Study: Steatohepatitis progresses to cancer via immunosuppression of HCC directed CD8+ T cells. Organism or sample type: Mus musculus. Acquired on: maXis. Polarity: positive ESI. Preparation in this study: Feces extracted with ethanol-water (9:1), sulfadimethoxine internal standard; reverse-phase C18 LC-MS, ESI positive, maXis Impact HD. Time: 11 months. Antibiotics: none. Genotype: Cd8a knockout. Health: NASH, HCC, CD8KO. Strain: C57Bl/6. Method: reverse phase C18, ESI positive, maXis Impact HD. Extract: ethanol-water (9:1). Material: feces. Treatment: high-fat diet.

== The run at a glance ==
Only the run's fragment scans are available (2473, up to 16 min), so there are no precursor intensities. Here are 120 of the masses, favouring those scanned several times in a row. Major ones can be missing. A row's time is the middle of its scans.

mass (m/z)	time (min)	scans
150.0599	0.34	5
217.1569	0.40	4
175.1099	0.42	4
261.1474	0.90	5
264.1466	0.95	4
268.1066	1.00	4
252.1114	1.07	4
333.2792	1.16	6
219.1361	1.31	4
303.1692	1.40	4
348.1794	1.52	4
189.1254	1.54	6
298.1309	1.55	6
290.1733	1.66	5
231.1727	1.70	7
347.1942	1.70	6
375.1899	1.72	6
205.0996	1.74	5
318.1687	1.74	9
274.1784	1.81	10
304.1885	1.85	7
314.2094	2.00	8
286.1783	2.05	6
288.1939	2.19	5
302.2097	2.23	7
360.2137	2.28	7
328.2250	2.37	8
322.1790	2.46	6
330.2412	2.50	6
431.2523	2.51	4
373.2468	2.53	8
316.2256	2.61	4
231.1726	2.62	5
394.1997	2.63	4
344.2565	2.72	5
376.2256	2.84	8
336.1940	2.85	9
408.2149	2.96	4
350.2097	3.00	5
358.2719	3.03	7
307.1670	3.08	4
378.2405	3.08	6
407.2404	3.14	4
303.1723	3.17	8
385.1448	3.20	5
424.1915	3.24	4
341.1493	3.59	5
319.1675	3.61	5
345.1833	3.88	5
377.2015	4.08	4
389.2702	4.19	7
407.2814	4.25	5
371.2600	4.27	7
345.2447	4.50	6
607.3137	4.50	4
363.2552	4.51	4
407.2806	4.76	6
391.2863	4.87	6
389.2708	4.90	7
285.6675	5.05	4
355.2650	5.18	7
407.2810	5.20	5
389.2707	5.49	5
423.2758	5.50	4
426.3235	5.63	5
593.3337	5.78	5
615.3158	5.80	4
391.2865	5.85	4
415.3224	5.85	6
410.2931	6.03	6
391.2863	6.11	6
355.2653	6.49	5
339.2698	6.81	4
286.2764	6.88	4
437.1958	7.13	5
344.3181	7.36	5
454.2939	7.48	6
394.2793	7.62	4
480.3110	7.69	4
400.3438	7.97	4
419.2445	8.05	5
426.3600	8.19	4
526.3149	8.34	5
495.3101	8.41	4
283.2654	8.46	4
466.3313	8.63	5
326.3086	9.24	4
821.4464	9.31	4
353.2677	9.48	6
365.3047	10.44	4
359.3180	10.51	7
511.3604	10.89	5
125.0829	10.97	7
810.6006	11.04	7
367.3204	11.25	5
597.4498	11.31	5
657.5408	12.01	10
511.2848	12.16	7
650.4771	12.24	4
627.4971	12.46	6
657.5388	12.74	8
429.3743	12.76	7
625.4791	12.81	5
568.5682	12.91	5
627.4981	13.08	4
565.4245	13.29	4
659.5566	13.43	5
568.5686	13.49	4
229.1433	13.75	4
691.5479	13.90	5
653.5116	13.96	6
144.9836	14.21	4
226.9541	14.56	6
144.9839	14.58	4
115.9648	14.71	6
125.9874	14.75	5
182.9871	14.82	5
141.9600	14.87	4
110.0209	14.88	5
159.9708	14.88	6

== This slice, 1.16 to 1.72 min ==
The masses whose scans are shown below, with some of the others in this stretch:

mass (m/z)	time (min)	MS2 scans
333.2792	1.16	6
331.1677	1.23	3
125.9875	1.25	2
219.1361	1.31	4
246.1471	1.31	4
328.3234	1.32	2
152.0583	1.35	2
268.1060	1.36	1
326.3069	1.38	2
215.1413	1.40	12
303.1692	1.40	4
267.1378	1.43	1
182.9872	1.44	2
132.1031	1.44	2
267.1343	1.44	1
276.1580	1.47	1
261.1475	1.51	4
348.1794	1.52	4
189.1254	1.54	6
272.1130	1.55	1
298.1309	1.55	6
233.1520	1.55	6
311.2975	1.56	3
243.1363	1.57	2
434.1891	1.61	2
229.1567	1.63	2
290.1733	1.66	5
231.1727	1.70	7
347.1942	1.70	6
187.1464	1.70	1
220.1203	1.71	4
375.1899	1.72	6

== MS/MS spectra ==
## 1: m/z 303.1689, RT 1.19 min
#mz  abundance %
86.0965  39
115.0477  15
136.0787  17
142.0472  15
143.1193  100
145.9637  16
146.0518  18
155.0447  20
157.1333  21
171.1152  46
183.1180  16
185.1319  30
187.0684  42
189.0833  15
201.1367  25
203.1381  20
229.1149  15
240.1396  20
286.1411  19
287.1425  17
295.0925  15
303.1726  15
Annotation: Mass differences fit NH3 to 286.1411. By mass alone: 143.1193 C7H15N2O+, 86.0965 C5H12N+. Commonly read as 86.0965 (leucine or isoleucine immonium), though other structures fit.

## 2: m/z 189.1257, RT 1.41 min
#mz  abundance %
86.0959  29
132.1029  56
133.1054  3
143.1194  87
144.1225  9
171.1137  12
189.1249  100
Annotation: Ion C8H17N2O3+, likely [M+H]+ of C8H16N2O3; structure open. Estimated probability 1.00. Class: Carboxylic acids and derivatives.
Annotated peaks:
- 86.0959 C5H12N+ loss of C3H5NO3
- 132.1029 C6H14NO2+ loss of C2H3NO
- 143.1194 C7H15N2O+ loss of CH2O2
- 171.1137 C8H15N2O2+ loss of H2O
- 189.1249 C8H17N2O3+ precursor
Ranked candidates for C8H16N2O3 [M+H]+:
- 0.17 Gly-Ile, CCC(C)C(NC(=O)CN)C(=O)O
- 0.83 none of these

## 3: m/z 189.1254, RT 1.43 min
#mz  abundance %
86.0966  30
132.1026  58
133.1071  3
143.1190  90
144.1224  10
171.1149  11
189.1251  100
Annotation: [M+H]+ of C8H16N2O3; probably Gly-Leu, CC(C)CC(NC(=O)CN)C(=O)O or a near isomer. Estimated probability 0.82.
Annotated peaks:
- 86.0966 C5H12N+ loss of C3H5NO3
- 132.1026 C6H14NO2+ loss of C2H3NO
- 143.1190 C7H15N2O+ loss of CH2O2
- 189.1251 C8H17N2O3+ precursor

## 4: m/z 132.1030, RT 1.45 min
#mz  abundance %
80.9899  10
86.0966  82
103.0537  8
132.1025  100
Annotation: The ion is C6H14NO2+. Estimated probability 0.92. Class: Carboxylic acids and derivatives. Possibly formed in the source.
Annotated peaks:
- 86.0966 C5H12N+ loss of CH2O2
- 132.1025 C6H14NO2+ precursor

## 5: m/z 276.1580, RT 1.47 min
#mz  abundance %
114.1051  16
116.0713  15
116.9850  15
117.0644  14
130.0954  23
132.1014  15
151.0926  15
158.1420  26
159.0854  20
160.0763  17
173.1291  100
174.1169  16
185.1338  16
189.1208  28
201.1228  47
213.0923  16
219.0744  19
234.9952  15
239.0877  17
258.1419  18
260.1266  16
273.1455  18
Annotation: Tentative composition C11H22N3O5+. This scan alone may not settle the call.

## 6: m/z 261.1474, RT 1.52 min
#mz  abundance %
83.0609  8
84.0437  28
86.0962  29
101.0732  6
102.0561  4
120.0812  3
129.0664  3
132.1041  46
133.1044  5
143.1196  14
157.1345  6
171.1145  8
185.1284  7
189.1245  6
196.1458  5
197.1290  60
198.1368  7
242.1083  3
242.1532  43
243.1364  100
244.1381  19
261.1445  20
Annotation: Ion C11H21N2O5+, likely [M+H]+ of C11H20N2O5; structure open. Estimated probability 0.97. Class: Carboxylic acids and derivatives.
Annotated peaks:
- 83.0609 C4H7N2+ loss of C7H14O5
- 84.0437 C4H6NO+ loss of C7H15NO4
- 86.0962 C5H12N+ loss of C6H9NO5
- 102.0561 C4H8NO2+ loss of C7H13NO3
- 143.1196 C7H15N2O+ loss of C4H6O4
- 157.1345 C8H17N2O+ loss of C3H4O4
- 171.1145 C8H15N2O2+ loss of C3H6O3
- 185.1284 C9H17N2O2+ loss of C2H4O3
- 189.1245 C8H17N2O3+ loss of C3H4O2
- 197.1290 C10H17N2O2+ loss of CH2O2 + H2O
- 243.1364 C11H19N2O4+ loss of H2O
- 261.1445 C11H21N2O5+ precursor
Ranked candidates for C11H20N2O5 [M+H]+:
- 0.17 Glu-Leu, CC(C)CC(NC(=O)C(N)CCC(=O)O)C(=O)O
- 0.14 glutamylisoleucine, CCC(C)C(NC(=O)C(N)CCC(=O)O)C(=O)O
- 0.05 gamma-Glutamylleucine, CC(C)CC(NC(=O)CCC(N)C(=O)O)C(=O)O
- 0.64 none of these

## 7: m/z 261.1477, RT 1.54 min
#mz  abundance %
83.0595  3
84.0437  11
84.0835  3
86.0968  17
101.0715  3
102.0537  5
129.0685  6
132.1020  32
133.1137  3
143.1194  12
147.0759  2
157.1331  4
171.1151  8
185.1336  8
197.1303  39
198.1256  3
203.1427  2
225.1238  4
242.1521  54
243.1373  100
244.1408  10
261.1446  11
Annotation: The ion is C11H21N2O5+.

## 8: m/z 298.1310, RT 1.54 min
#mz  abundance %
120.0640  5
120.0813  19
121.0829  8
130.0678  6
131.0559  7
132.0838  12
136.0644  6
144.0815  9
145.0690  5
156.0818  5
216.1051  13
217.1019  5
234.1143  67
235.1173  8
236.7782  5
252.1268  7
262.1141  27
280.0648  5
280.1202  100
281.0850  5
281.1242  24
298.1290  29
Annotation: Ion C14H20NO6+, likely [M+H]+ of C14H19NO6; structure open. This scan alone may not settle the call. Estimated probability 0.89.
Annotated peaks:
- 120.0640 C4H10NO3+ loss of C10H10O3
- 120.0813 C8H10N+ loss of C6H10O6
- 144.0815 C10H10N+ loss of C4H10O6
- 156.0818 C11H10N+
- 234.1143 C13H16NO3+ loss of CH2O2 + H2O
- 280.1202 C14H18NO5+ loss of H2O
- 298.1290 C14H20NO6+ precursor
Ranked candidates for C14H19NO6 [M+H]+:
- 0.13 O=C(O)C(Cc1ccccc1)NCC(=O)C(O)C(O)CO
- 0.87 none of these

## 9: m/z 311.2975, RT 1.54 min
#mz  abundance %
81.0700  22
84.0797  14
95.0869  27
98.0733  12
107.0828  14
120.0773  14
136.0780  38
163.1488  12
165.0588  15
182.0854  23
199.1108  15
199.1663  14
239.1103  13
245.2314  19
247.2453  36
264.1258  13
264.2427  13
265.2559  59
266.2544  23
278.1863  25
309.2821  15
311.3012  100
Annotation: Mass differences fit C2H6O to 265.2559. By mass alone: 95.0869 C7H11+, 84.0797 C5H10N+. Commonly read as 84.0797 (lysine or pipecolate immonium), though other structures fit.

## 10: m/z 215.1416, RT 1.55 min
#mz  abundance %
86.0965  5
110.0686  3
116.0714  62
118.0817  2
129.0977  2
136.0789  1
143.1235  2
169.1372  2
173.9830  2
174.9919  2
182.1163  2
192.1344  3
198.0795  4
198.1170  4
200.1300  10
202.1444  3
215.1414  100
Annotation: By mass alone: 116.0714 C5H10NO2+.

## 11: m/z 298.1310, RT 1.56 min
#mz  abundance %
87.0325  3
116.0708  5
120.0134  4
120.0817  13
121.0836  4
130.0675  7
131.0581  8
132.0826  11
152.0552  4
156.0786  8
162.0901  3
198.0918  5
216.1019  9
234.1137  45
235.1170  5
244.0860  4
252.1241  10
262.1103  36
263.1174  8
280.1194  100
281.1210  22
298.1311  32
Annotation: Ion C14H20NO6+, likely [M+H]+ of C14H19NO6; structure open. Estimated probability 0.94. Class: Carboxylic acids and derivatives.
Annotated peaks:
- 116.0708 C5H10NO2+ loss of C9H10O4
- 120.0817 C8H10N+ loss of C6H10O6
- 198.0918 C13H12NO+
- 216.1019 C13H14NO2+
- 234.1137 C13H16NO3+ loss of CH2O2 + H2O
- 252.1241 C13H18NO4+ loss of CH2O2
- 280.1194 C14H18NO5+ loss of H2O
- 298.1311 C14H20NO6+ precursor
Ranked candidates for C14H19NO6 [M+H]+:
- 0.24 O=C(O)C(Cc1ccccc1)NCC1(O)OCC(O)C1O
- 0.19 O=C(O)C(Cc1ccccc1)NCC(=O)C(O)C(O)CO
- 0.57 none of these

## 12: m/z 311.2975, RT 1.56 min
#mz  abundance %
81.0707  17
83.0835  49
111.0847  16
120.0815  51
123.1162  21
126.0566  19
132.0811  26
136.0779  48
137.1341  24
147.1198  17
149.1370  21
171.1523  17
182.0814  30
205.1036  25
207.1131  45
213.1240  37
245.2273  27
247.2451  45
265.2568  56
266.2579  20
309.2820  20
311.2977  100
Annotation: Mass differences fit C2H6O to 265.2568. By mass alone: 137.1341 C10H17+, 81.0707 C6H9+.

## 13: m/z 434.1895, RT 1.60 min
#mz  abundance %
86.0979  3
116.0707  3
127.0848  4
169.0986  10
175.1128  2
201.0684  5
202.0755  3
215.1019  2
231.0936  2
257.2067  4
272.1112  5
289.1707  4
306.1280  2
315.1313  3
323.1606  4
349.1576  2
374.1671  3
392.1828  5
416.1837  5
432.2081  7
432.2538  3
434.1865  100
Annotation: Mass differences fit C2H4O2 to 374.1671. By mass alone: 116.0707 C5H10NO2+, 86.0979 C5H12N+. Commonly read as 86.0979 (leucine or isoleucine immonium), though other structures fit.

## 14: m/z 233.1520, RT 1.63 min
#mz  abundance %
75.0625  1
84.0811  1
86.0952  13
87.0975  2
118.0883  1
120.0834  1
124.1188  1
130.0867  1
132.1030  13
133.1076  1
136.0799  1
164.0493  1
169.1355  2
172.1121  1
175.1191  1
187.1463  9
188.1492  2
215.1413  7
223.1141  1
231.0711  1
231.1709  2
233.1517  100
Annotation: The ion is C10H21N2O4+. This scan alone may not settle the call.

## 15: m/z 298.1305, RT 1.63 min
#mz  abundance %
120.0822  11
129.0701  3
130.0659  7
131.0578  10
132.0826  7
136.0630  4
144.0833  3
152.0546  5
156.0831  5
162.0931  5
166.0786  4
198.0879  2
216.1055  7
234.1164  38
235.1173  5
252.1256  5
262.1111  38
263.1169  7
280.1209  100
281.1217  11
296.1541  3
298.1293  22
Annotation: Ion C14H20NO6+, likely [M+H]+ of C14H19NO6; structure open. Estimated probability 0.95. Class: Carboxylic acids and derivatives.
Annotated peaks:
- 120.0822 C8H10N+ loss of C6H10O6
- 130.0659 C9H8N+ loss of C5H12O6
- 152.0546 C4H10NO5+ loss of C10H10O
- 252.1256 C13H18NO4+ loss of CH2O2
- 280.1209 C14H18NO5+ loss of H2O
- 298.1293 C14H20NO6+ precursor
Ranked candidates for C14H19NO6 [M+H]+:
- 0.24 O=C(O)C(Cc1ccccc1)NCC1(O)OCC(O)C1O
- 0.19 O=C(O)C(Cc1ccccc1)NCC(=O)C(O)C(O)CO
- 0.57 none of these

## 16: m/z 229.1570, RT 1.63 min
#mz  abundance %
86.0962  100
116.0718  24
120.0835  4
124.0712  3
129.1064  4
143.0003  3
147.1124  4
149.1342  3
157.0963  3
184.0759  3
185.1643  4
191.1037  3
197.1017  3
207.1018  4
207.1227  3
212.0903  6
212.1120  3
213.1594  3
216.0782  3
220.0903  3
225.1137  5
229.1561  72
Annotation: Ion C11H21N2O3+, likely [M+H]+ of C11H20N2O3; structure open. Estimated probability 0.81. Class: Carboxylic acids and derivatives. This scan alone may not settle the call.
Annotated peaks:
- 86.0962 C5H12N+ loss of C6H9NO3
- 116.0718 C5H10NO2+ loss of C6H11NO
- 229.1561 C11H21N2O3+ precursor

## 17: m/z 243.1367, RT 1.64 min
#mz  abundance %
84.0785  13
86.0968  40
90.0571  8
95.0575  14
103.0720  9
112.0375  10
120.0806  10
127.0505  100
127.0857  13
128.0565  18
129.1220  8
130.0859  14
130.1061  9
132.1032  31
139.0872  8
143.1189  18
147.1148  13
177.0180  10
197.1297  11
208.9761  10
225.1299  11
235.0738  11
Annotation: Ion C11H19N2O4+, likely [M+H]+ of C11H18N2O4; structure open. This scan alone may not settle the call. Estimated probability 0.73.
Annotated peaks:
- 86.0968 C5H12N+ loss of C6H7NO4
- 112.0375 C5H6NO2+ loss of C6H13NO2
- 120.0806 C8H10N+ loss of C3H9NO4
- 127.0505 C5H7N2O2+ loss of C6H12O2
- 127.0857 C6H11N2O+ loss of C5H8O3
- 130.0859 C6H12NO2+ loss of C5H7NO2
- 132.1032 C6H14NO2+ loss of C5H5NO2
- 139.0872 C7H11N2O+ loss of C4H8O3
- 143.1189 C7H15N2O+ loss of C4H4O3
- 197.1297 C10H17N2O2+ loss of CH2O2

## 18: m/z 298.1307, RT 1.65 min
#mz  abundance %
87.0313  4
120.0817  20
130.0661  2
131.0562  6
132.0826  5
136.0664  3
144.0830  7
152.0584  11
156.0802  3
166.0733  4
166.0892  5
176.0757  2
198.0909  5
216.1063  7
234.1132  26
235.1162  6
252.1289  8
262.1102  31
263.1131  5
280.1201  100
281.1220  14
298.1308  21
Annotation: Ion C14H20NO6+, likely [M+H]+ of C14H19NO6; structure open. Estimated probability 0.95. Class: Carboxylic acids and derivatives.
Annotated peaks:
- 120.0817 C8H10N+ loss of C6H10O6
- 198.0909 C13H12NO+
- 234.1132 C13H16NO3+ loss of CH2O2 + H2O
- 280.1201 C14H18NO5+ loss of H2O
- 298.1308 C14H20NO6+ precursor
Ranked candidates for C14H19NO6 [M+H]+:
- 0.24 O=C(O)C(Cc1ccccc1)NCC1(O)OCC(O)C1O
- 0.19 O=C(O)C(Cc1ccccc1)NCC(=O)C(O)C(O)CO
- 0.57 none of these

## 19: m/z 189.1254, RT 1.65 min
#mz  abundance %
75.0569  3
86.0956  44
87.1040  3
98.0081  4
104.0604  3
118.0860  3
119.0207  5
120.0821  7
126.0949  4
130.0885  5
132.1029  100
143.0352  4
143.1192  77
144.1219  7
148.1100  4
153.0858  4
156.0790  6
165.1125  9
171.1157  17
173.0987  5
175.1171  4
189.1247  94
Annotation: Ion C8H17N2O3+, likely [M+H]+ of C8H16N2O3; structure open. Estimated probability 0.96. Class: Carboxylic acids and derivatives.
Annotated peaks:
- 86.0956 C5H12N+ loss of C3H5NO3
- 132.1029 C6H14NO2+ loss of C2H3NO
- 143.1192 C7H15N2O+ loss of CH2O2
- 189.1247 C8H17N2O3+ precursor
Ranked candidates for C8H16N2O3 [M+H]+:
- 0.17 Gly-Ile, CCC(C)C(NC(=O)CN)C(=O)O
- 0.83 none of these

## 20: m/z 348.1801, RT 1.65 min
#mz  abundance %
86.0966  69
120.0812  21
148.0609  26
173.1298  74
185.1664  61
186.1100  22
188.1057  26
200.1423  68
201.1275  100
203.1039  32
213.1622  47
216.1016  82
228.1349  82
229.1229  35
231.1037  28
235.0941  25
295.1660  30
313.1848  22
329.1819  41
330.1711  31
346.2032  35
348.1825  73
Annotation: Tentative composition C19H26NO5+. Estimated probability 0.55.
Annotated peaks:
- 86.0966 C5H12N+
- 120.0812 C8H10N+
- 148.0609 C5H10NO4+
- 188.1057 C12H14NO+ loss of C7H12O4
- 200.1423 C14H18N+ loss of C5H8O5
- 201.1275 C14H17O+ loss of C5H9NO4
- 213.1622 C16H21+ loss of C3H5NO5
- 216.1016 C13H14NO2+ loss of C6H12O3
- 229.1229 C15H17O2+ loss of C4H9NO3
- 235.0941 C13H15O4+ loss of C6H11NO
- 330.1711 C19H24NO4+ loss of H2O
- 348.1825 C19H26NO5+ precursor

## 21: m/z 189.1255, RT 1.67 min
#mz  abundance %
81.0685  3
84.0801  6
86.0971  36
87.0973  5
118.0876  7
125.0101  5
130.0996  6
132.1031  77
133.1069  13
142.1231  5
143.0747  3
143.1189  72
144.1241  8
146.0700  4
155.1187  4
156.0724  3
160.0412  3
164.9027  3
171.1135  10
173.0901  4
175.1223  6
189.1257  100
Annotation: Mass differences fit H2O to 171.1135, CH2O2 to 143.1189. By mass alone: 118.0876 C5H12NO2+, 86.0971 C5H12N+. Commonly read as 86.0971 (leucine or isoleucine immonium), though other structures fit.

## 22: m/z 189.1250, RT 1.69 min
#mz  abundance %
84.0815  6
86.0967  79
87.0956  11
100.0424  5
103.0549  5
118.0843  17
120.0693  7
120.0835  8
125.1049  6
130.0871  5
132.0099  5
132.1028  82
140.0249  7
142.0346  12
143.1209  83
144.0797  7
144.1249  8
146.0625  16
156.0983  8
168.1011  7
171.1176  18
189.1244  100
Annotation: The ion is C8H17N2O3+. This scan alone may not settle the call. Estimated probability 0.98.
Annotated peaks:
- 84.0815 C5H10N+ loss of C3H7NO3
- 86.0967 C5H12N+ loss of C3H5NO3
- 130.0871 C6H12NO2+ loss of C2H5NO
- 132.1028 C6H14NO2+ loss of C2H3NO
- 189.1244 C8H17N2O3+ precursor

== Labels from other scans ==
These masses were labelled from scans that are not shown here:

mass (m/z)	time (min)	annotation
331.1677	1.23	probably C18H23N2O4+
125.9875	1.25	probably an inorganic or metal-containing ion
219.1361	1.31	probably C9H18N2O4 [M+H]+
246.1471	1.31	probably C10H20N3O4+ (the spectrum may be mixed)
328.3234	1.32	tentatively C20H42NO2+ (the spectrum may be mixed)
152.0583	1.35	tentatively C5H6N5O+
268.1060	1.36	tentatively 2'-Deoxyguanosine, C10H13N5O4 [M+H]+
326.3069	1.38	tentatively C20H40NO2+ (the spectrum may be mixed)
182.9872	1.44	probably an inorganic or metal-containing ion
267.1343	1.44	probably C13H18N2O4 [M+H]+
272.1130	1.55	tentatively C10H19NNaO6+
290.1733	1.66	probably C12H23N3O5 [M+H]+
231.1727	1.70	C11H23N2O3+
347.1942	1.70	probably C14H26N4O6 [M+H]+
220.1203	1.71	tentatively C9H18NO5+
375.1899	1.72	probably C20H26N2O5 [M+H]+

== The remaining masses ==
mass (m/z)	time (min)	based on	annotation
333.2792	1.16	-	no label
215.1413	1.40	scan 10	no label
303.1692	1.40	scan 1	no label
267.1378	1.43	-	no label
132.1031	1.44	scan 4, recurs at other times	C6H14NO2+ (perhaps background, or a peak's tail)
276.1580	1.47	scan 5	tentatively C11H22N3O5+
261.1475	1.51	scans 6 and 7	probably C11H20N2O5 [M+H]+
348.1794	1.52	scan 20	tentatively C19H26NO5+
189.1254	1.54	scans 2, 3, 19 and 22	likely Gly-Leu or an isomer, C8H16N2O3 [M+H]+
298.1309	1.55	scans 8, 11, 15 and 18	probably C14H19NO6 [M+H]+
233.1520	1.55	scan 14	probably C10H21N2O4+
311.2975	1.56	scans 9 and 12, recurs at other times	no label (perhaps background, or a peak's tail)
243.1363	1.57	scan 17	probably C11H18N2O4 [M+H]+
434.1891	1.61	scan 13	no label
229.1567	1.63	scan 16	probably C11H20N2O3 [M+H]+
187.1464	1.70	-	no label